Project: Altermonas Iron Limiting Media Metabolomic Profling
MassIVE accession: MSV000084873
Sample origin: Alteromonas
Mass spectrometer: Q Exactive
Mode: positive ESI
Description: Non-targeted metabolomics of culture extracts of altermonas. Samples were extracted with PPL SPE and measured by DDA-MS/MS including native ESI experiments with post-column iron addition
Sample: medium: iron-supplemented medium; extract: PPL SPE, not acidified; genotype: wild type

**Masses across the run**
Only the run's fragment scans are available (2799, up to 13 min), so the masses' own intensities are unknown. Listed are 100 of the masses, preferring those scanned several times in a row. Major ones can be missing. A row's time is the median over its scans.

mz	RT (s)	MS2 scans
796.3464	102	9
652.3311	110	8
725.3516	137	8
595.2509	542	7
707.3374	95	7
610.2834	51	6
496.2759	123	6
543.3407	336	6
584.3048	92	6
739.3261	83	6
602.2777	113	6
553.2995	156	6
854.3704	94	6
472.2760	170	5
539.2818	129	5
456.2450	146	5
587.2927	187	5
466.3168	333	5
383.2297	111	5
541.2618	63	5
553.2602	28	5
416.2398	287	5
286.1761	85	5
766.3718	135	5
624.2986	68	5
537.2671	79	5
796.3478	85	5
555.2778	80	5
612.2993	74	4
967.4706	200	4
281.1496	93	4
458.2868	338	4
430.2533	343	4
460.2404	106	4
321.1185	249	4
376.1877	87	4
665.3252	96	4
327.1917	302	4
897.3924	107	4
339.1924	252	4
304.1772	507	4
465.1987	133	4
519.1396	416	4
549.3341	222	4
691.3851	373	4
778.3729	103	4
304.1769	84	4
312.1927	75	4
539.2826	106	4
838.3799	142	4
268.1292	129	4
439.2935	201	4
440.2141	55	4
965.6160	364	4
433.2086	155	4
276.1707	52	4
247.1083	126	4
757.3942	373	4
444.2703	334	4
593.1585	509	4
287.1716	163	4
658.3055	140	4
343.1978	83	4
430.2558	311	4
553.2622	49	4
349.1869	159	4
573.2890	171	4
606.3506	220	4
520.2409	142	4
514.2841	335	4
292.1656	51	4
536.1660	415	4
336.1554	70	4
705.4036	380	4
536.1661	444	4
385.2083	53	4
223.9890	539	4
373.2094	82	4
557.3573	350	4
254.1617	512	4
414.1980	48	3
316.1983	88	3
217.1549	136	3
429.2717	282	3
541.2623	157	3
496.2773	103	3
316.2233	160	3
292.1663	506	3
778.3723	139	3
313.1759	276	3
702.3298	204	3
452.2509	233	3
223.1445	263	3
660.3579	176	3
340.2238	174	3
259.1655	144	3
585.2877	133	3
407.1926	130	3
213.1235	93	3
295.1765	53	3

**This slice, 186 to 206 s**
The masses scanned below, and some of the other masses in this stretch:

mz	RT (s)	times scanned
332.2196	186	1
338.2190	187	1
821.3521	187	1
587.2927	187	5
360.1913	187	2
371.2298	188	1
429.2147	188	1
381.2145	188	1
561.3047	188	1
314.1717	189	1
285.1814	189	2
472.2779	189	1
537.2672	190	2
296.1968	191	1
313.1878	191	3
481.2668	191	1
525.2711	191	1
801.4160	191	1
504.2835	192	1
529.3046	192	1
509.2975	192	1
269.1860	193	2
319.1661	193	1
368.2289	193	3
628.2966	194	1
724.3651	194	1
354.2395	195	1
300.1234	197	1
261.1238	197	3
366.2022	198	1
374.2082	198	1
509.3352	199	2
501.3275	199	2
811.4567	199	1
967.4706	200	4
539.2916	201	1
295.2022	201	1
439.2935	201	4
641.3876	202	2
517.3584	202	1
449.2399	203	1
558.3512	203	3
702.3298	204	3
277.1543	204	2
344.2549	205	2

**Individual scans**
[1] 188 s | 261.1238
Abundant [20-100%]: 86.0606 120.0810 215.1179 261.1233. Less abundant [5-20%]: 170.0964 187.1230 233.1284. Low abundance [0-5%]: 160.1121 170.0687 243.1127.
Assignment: Formula C14H16N2O3, ion [M+H]+. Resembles cyclo(-L-Phe-D-6-Hyp) (O=C1C(Cc2ccccc2)NC(=O)C2(O)CCCN12) but not peak for peak; possibly an isomer.
Annotated peaks: 86.0606 C4H8NO+ | 120.0810 C8H10N+ | 160.1121 C11H14N+ | 170.0964 C12H12N+ loss of C2H5NO3 | 187.1230 C12H15N2+ loss of C2H2O3 | 215.1179 C13H15N2O+ loss of CH2O2 | 261.1233 C14H17N2O3+ (precursor)

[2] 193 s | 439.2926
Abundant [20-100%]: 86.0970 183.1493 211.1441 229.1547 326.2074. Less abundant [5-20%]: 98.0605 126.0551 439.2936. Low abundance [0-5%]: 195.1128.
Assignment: Ion C22H39N4O5+, likely [M+H]+ of C22H38N4O5; structure open. Class: Polypeptides.
Annotated peaks: 86.0970 C5H12N+ | 98.0605 C5H8NO+ | 126.0551 C6H8NO2+ | 183.1493 C10H19N2O+ | 211.1441 C11H19N2O2+ | 229.1547 C11H21N2O3+ | 326.2074 C16H28N3O4+ | 439.2936 C22H39N4O5+ (precursor)
Candidates for C22H38N4O5 [M+H]+, with the chance of each: CC(C)CC(N)C(=O)N1CCCC1C(=O)N1CCCC1C(=O)NC(CC(C)C)C(=O)O (0.09) | CCC(C)C(N)C(=O)N1CCCC1C(=O)N1CCCC1C(=O)NC(CC(C)C)C(=O)O (in silico) (0.07) | CCC(C)C(NC(=O)C1CCCN1C(=O)C1CCCN1C(=O)C(N)CC(C)C)C(=O)O (in silico) (0.04) | CCC(C)C(N)C(=O)N1CCCC1C(=O)N1CCCC1C(=O)NC(C(=O)O)C(C)CC (in silico) (0.04) | other (0.76)

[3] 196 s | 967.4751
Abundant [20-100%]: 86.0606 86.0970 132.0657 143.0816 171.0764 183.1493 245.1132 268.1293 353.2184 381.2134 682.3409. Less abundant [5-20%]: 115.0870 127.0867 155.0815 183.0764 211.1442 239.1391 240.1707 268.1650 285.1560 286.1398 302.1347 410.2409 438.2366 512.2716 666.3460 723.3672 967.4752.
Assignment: Low-mass fragments fit 171.0764 C7H11N2O3+, 143.0816 C6H11N2O2+, 132.0657 C5H10NO3+, 115.0870 C5H11N2O+, 86.0970 C5H12N+, 86.0606 C4H8NO+. Formula: undetermined. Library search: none.

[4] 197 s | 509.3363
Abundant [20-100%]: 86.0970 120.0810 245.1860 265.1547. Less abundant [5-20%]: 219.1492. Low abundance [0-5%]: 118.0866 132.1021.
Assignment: Tentatively CCCCC(NC(=O)C(CC(C)C)NC(=O)C(Cc1ccccc1)NC(=O)OC(C)(C)C)C(=O)O or a related isomer (C26H41N3O6, [M+NH4]+).
Annotated peaks: 86.0970 C5H12N+ | 120.0810 C8H10N+ | 219.1492 C13H19N2O+ | 245.1860 C12H25N2O3+ | 265.1547 C14H21N2O3+

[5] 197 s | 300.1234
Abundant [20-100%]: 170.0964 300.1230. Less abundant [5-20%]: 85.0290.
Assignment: Composition C17H18NO4+; not identified further.
Annotated peaks: 85.0290 C4H5O2+ | 170.0964 C12H12N+ | 300.1230 C17H18NO4+ (precursor)
Candidates for C17H17NO4 [M+H]+, with the chance of each: 2-(N-phenylanilino)pentanedioic acid, O=C(O)CCC(C(=O)O)N(c1ccccc1)c1ccccc1 (0.10) | other (0.90)

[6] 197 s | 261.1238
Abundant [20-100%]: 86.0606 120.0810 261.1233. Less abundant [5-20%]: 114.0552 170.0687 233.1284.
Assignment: Likely cyclo(-L-Phe-D-6-Hyp), O=C1C(Cc2ccccc2)N=C(O)C2(O)CCCN12 or a close isomer (C14H16N2O3, [M+H]+).
Annotated peaks: 86.0606 C4H8NO+ | 114.0552 C5H8NO2+ | 120.0810 C8H10N+ | 233.1284 C13H17N2O2+ loss of CO | 261.1233 C14H17N2O3+ (precursor)

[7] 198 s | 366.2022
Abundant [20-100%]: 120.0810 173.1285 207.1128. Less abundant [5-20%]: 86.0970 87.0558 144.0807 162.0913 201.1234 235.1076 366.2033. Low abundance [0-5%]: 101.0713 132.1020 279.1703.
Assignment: Ion C18H28N3O5+, likely [M+H]+ of C18H27N3O5; structure open.
Annotated peaks: 86.0970 C5H12N+ | 87.0558 C3H7N2O+ | 120.0810 C8H10N+ | 144.0807 C10H10N+ | 162.0913 C10H12NO+ | 173.1285 C8H17N2O2+ | 201.1234 C9H17N2O3+ | 207.1128 C11H15N2O2+ | 235.1076 C12H15N2O3+ | 366.2033 C18H28N3O5+ (precursor)
Candidates for C18H27N3O5 [M+H]+, with the chance of each: Ser-Phe-Leu, CC(C)CC(NC(=O)C(Cc1ccccc1)NC(=O)C(N)CO)C(=O)O (0.20) | Ser-Phe-Ile, CCC(C)C(NC(=O)C(Cc1ccccc1)NC(=O)C(N)CO)C(=O)O (0.14) | other (0.66)

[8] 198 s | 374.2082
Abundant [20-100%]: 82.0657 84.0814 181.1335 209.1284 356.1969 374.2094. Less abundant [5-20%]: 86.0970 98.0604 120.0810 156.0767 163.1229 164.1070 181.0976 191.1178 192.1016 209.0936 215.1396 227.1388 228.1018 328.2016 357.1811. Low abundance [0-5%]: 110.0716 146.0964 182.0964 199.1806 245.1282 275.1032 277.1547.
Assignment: Ion C20H28N3O4+, likely [M+H]+ of C20H27N3O4; structure open. Class: Carboxylic acids and derivatives.
Annotated peaks: 82.0657 C5H8N+ | 84.0814 C5H10N+ | 86.0970 C5H12N+ | 98.0604 C5H8NO+ | 110.0716 C5H8N3+ | 120.0810 C8H10N+ | 146.0964 C10H12N+ | 156.0767 C6H10N3O2+ | 163.1229 C10H15N2+ | 164.1070 C10H14NO+ | 181.0976 C9H13N2O2+ | 181.1335 C10H17N2O+ | 191.1178 C11H15N2O+ | 192.1016 C11H14NO2+ | 209.1284 C11H17N2O2+ | 215.1396 C10H19N2O3+ | 227.1388 C11H19N2O3+ | 228.1018 C14H14NO2+ | 277.1547 C15H21N2O3+ loss of C5H7NO | 328.2016 C19H26N3O2+ loss of CH2O2 | 356.1969 C20H26N3O3+ loss of H2O | 357.1811 C20H25N2O4+ loss of NH3 | 374.2094 C20H28N3O4+ (precursor)
Candidates for C20H27N3O4 [M+H]+, with the chance of each: C#CCCC(=O)NCCCCC(N)C(=O)NC(Cc1ccccc1)C(=O)O (in silico) (0.15) | O=C(NC(Cc1ccccc1)C(=O)O)C1CCN(C(=O)C2CCCN2)CC1 (0.03) | other (0.82)

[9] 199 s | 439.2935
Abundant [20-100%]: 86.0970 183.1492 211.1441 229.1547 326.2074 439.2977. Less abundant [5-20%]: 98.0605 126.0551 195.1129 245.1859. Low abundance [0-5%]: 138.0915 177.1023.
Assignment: Ion C22H39N4O5+, likely [M+H]+ of C22H38N4O5; structure open.
Annotated peaks: 86.0970 C5H12N+ | 98.0605 C5H8NO+ | 126.0551 C6H8NO2+ | 183.1492 C10H19N2O+ | 195.1129 C10H15N2O2+ | 211.1441 C11H19N2O2+ | 229.1547 C11H21N2O3+ | 245.1859 C12H25N2O3+ | 326.2074 C16H28N3O4+
Candidates for C22H38N4O5 [M+H]+, with the chance of each: CC(C)CC(N)C(=O)N1CCCC1C(=O)N1CCCC1C(=O)NC(CC(C)C)C(=O)O (0.12) | CCC(C)C(NC(=O)C1CCCN1C(=O)C1CCCN1C(=O)C(N)CC(C)C)C(=O)O (in silico) (0.07) | CCC(C)C(N)C(=O)N1CCCC1C(=O)N1CCCC1C(=O)NC(C(=O)O)C(C)CC (in silico) (0.04) | other (0.77)

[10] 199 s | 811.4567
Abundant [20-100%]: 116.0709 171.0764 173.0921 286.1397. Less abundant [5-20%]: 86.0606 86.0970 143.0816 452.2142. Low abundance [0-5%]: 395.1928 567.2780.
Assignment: Low-mass fragments fit 173.0921 C7H13N2O3+, 171.0764 C7H11N2O3+, 143.0816 C6H11N2O2+, 116.0709 C5H10NO2+, 86.0970 C5H12N+, 86.0606 C4H8NO+. Formula: undetermined. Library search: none.

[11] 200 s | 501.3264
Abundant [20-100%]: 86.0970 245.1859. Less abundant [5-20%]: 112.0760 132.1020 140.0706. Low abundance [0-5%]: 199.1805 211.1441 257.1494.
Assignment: Best ion formula, uncertain: C24H45N4O7+.
Annotated peaks: 86.0970 C5H12N+ | 112.0760 C6H10NO+ | 132.1020 C6H14NO2+ | 140.0706 C7H10NO2+ | 199.1805 C11H23N2O+ | 211.1441 C11H19N2O2+ | 245.1859 C12H25N2O3+ | 257.1494 C12H21N2O4+

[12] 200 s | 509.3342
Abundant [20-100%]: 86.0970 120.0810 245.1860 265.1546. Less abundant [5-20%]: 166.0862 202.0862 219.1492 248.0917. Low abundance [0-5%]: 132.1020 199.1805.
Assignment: Tentatively CCCCC(NC(=O)C(CC(C)C)NC(=O)C(Cc1ccccc1)NC(=O)OC(C)(C)C)C(=O)O or a related isomer (C26H41N3O6, [M+NH4]+).
Annotated peaks: 86.0970 C5H12N+ | 120.0810 C8H10N+ | 132.1020 C6H14NO2+ | 166.0862 C9H12NO2+ | 202.0862 C12H12NO2+ | 219.1492 C13H19N2O+ | 245.1860 C12H25N2O3+ | 248.0917 C13H14NO4+ | 265.1546 C14H21N2O3+

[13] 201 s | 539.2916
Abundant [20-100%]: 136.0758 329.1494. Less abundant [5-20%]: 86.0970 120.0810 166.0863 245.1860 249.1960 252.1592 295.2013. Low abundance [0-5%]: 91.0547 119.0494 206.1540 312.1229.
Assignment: Low-mass fragments fit 120.0810 C8H10N+, 86.0970 C5H12N+. Formula candidates: C34H39N2O4+, score 0.11. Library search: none.

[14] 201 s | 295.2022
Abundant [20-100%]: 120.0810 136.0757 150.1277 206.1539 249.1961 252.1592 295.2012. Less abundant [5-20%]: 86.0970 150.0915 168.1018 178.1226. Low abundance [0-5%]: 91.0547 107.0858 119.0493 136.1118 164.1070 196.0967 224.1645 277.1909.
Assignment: Composition C16H27N2O3+; not identified further.
Annotated peaks: 86.0970 C5H12N+ | 91.0547 C7H7+ | 120.0810 C8H10N+ | 136.0757 C8H10NO+ | 136.1118 C9H14N+ | 150.0915 C9H12NO+ | 150.1277 C10H16N+ | 168.1018 C9H14NO2+ | 178.1226 C11H16NO+ | 206.1539 C13H20NO+ loss of C3H7NO2 | 249.1961 C15H25N2O+ loss of CH2O2 | 252.1592 C14H22NO3+ loss of C2H5N | 277.1909 C16H25N2O2+ loss of H2O | 295.2012 C16H27N2O3+ (precursor)

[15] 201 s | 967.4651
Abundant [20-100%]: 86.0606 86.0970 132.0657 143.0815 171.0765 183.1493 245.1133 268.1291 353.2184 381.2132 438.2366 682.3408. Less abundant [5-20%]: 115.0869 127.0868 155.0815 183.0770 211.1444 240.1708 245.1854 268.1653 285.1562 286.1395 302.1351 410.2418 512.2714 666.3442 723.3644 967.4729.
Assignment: Low-mass fragments fit 171.0765 C7H11N2O3+, 143.0815 C6H11N2O2+, 132.0657 C5H10NO3+, 115.0869 C5H11N2O+, 86.0970 C5H12N+, 86.0606 C4H8NO+. Formula: undetermined. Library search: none.

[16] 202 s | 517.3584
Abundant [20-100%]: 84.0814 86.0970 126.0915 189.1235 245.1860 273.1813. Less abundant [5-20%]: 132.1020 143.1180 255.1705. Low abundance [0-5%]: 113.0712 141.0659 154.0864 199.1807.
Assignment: Low-mass fragments fit 126.0915 C7H12NO+, 86.0970 C5H12N+, 84.0814 C5H10N+. Formula: undetermined. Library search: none.

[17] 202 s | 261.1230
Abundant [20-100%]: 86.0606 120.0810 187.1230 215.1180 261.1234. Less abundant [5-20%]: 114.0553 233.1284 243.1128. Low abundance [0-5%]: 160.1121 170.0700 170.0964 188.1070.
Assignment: Tentative: cyclo(-L-Phe-D-6-Hyp) (C14H16N2O3, [M+H]+), O=C1C(Cc2ccccc2)NC(=O)C2(O)CCCN12, or a close isomer. Alternative with the same formula: cyclo(Phe-4-Hyp) (O=C1NC(Cc2ccccc2)C(=O)N2CC(O)CC12).
Annotated peaks: 86.0606 C4H8NO+ | 114.0553 C5H8NO2+ | 120.0810 C8H10N+ | 160.1121 C11H14N+ | 170.0964 C12H12N+ loss of C2H5NO3 | 187.1230 C12H15N2+ loss of C2H2O3 | 188.1070 C12H14NO+ loss of C2H3NO2 | 215.1180 C13H15N2O+ loss of CH2O2 | 261.1234 C14H17N2O3+ (precursor)

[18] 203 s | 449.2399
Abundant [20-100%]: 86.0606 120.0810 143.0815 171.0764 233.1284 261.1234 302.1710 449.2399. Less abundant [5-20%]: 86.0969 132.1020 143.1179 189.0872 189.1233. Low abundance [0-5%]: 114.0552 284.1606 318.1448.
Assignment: Ion C22H33N4O6+, likely [M+H]+ of C22H32N4O6; structure open.
Annotated peaks: 86.0606 C4H8NO+ | 86.0969 C5H12N+ | 114.0552 C5H8NO2+ | 120.0810 C8H10N+ | 132.1020 C6H14NO2+ | 143.0815 C6H11N2O2+ | 143.1179 C7H15N2O+ | 171.0764 C7H11N2O3+ | 189.0872 C7H13N2O4+ | 189.1233 C8H17N2O3+ | 233.1284 C13H17N2O2+ | 261.1234 C14H17N2O3+ | 302.1710 C13H24N3O5+ | 318.1448 C16H20N3O4+ | 449.2399 C22H33N4O6+ (precursor)

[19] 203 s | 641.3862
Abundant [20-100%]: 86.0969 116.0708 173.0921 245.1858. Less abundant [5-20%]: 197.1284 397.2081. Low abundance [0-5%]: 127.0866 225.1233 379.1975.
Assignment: Low-mass fragments fit 173.0921 C7H13N2O3+, 116.0708 C5H10NO2+, 86.0969 C5H12N+. Formula candidates: C29H57N2O13+, score 0.11. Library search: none.

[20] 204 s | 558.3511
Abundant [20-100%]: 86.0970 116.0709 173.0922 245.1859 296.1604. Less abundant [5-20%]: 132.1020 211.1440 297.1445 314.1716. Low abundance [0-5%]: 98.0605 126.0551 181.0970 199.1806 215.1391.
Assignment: Best ion formula, uncertain: C26H48N5O8+.
Annotated peaks: 86.0970 C5H12N+ | 116.0709 C5H10NO2+ | 132.1020 C6H14NO2+ | 173.0922 C7H13N2O3+ | 199.1806 C11H23N2O+ | 211.1440 C11H19N2O2+ | 245.1859 C12H25N2O3+ | 296.1604 C14H22N3O4+ | 297.1445 C14H21N2O5+ | 314.1716 C14H24N3O5+

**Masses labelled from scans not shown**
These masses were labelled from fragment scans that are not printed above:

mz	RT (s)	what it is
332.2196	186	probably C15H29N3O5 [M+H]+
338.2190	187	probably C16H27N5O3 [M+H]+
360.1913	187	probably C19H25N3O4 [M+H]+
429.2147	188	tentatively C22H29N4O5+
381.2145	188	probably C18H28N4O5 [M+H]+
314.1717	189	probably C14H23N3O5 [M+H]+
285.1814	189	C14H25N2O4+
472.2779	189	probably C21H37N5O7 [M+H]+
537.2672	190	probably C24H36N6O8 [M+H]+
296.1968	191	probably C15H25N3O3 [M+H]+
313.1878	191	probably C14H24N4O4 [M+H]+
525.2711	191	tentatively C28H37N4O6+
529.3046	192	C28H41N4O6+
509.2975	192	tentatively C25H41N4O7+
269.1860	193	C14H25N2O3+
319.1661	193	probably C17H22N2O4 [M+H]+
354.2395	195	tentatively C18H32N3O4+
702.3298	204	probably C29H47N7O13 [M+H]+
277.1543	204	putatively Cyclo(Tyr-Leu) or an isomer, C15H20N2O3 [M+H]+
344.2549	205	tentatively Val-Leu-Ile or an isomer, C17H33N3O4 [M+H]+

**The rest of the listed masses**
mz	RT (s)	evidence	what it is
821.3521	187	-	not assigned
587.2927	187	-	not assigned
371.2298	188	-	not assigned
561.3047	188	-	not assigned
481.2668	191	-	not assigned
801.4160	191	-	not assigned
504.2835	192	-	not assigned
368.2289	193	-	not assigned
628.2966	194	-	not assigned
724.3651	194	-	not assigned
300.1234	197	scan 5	C17H18NO4+
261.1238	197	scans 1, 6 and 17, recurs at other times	likely cyclo(-L-Phe-D-6-Hyp) or an isomer, C14H16N2O3 [M+H]+ (perhaps background, or a peak's tail)
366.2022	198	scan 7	probably C18H27N3O5 [M+H]+
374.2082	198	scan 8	probably C20H27N3O4 [M+H]+
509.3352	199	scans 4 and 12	tentatively CCCCC(NC(=O)C(CC(C)C)NC(=O)C(Cc1ccccc1)NC(=O)OC(C)(C)C)C(=O)O or an isomer, C26H41N3O6 [M+NH4]+
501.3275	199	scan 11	tentatively C24H45N4O7+
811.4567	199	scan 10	not assigned
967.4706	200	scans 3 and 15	not assigned
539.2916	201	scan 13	not assigned
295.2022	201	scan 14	C16H27N2O3+
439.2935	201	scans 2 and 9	probably C22H38N4O5 [M+H]+
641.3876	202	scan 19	not assigned
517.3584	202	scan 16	not assigned
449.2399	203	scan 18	probably C22H32N4O6 [M+H]+
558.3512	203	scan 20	tentatively C26H48N5O8+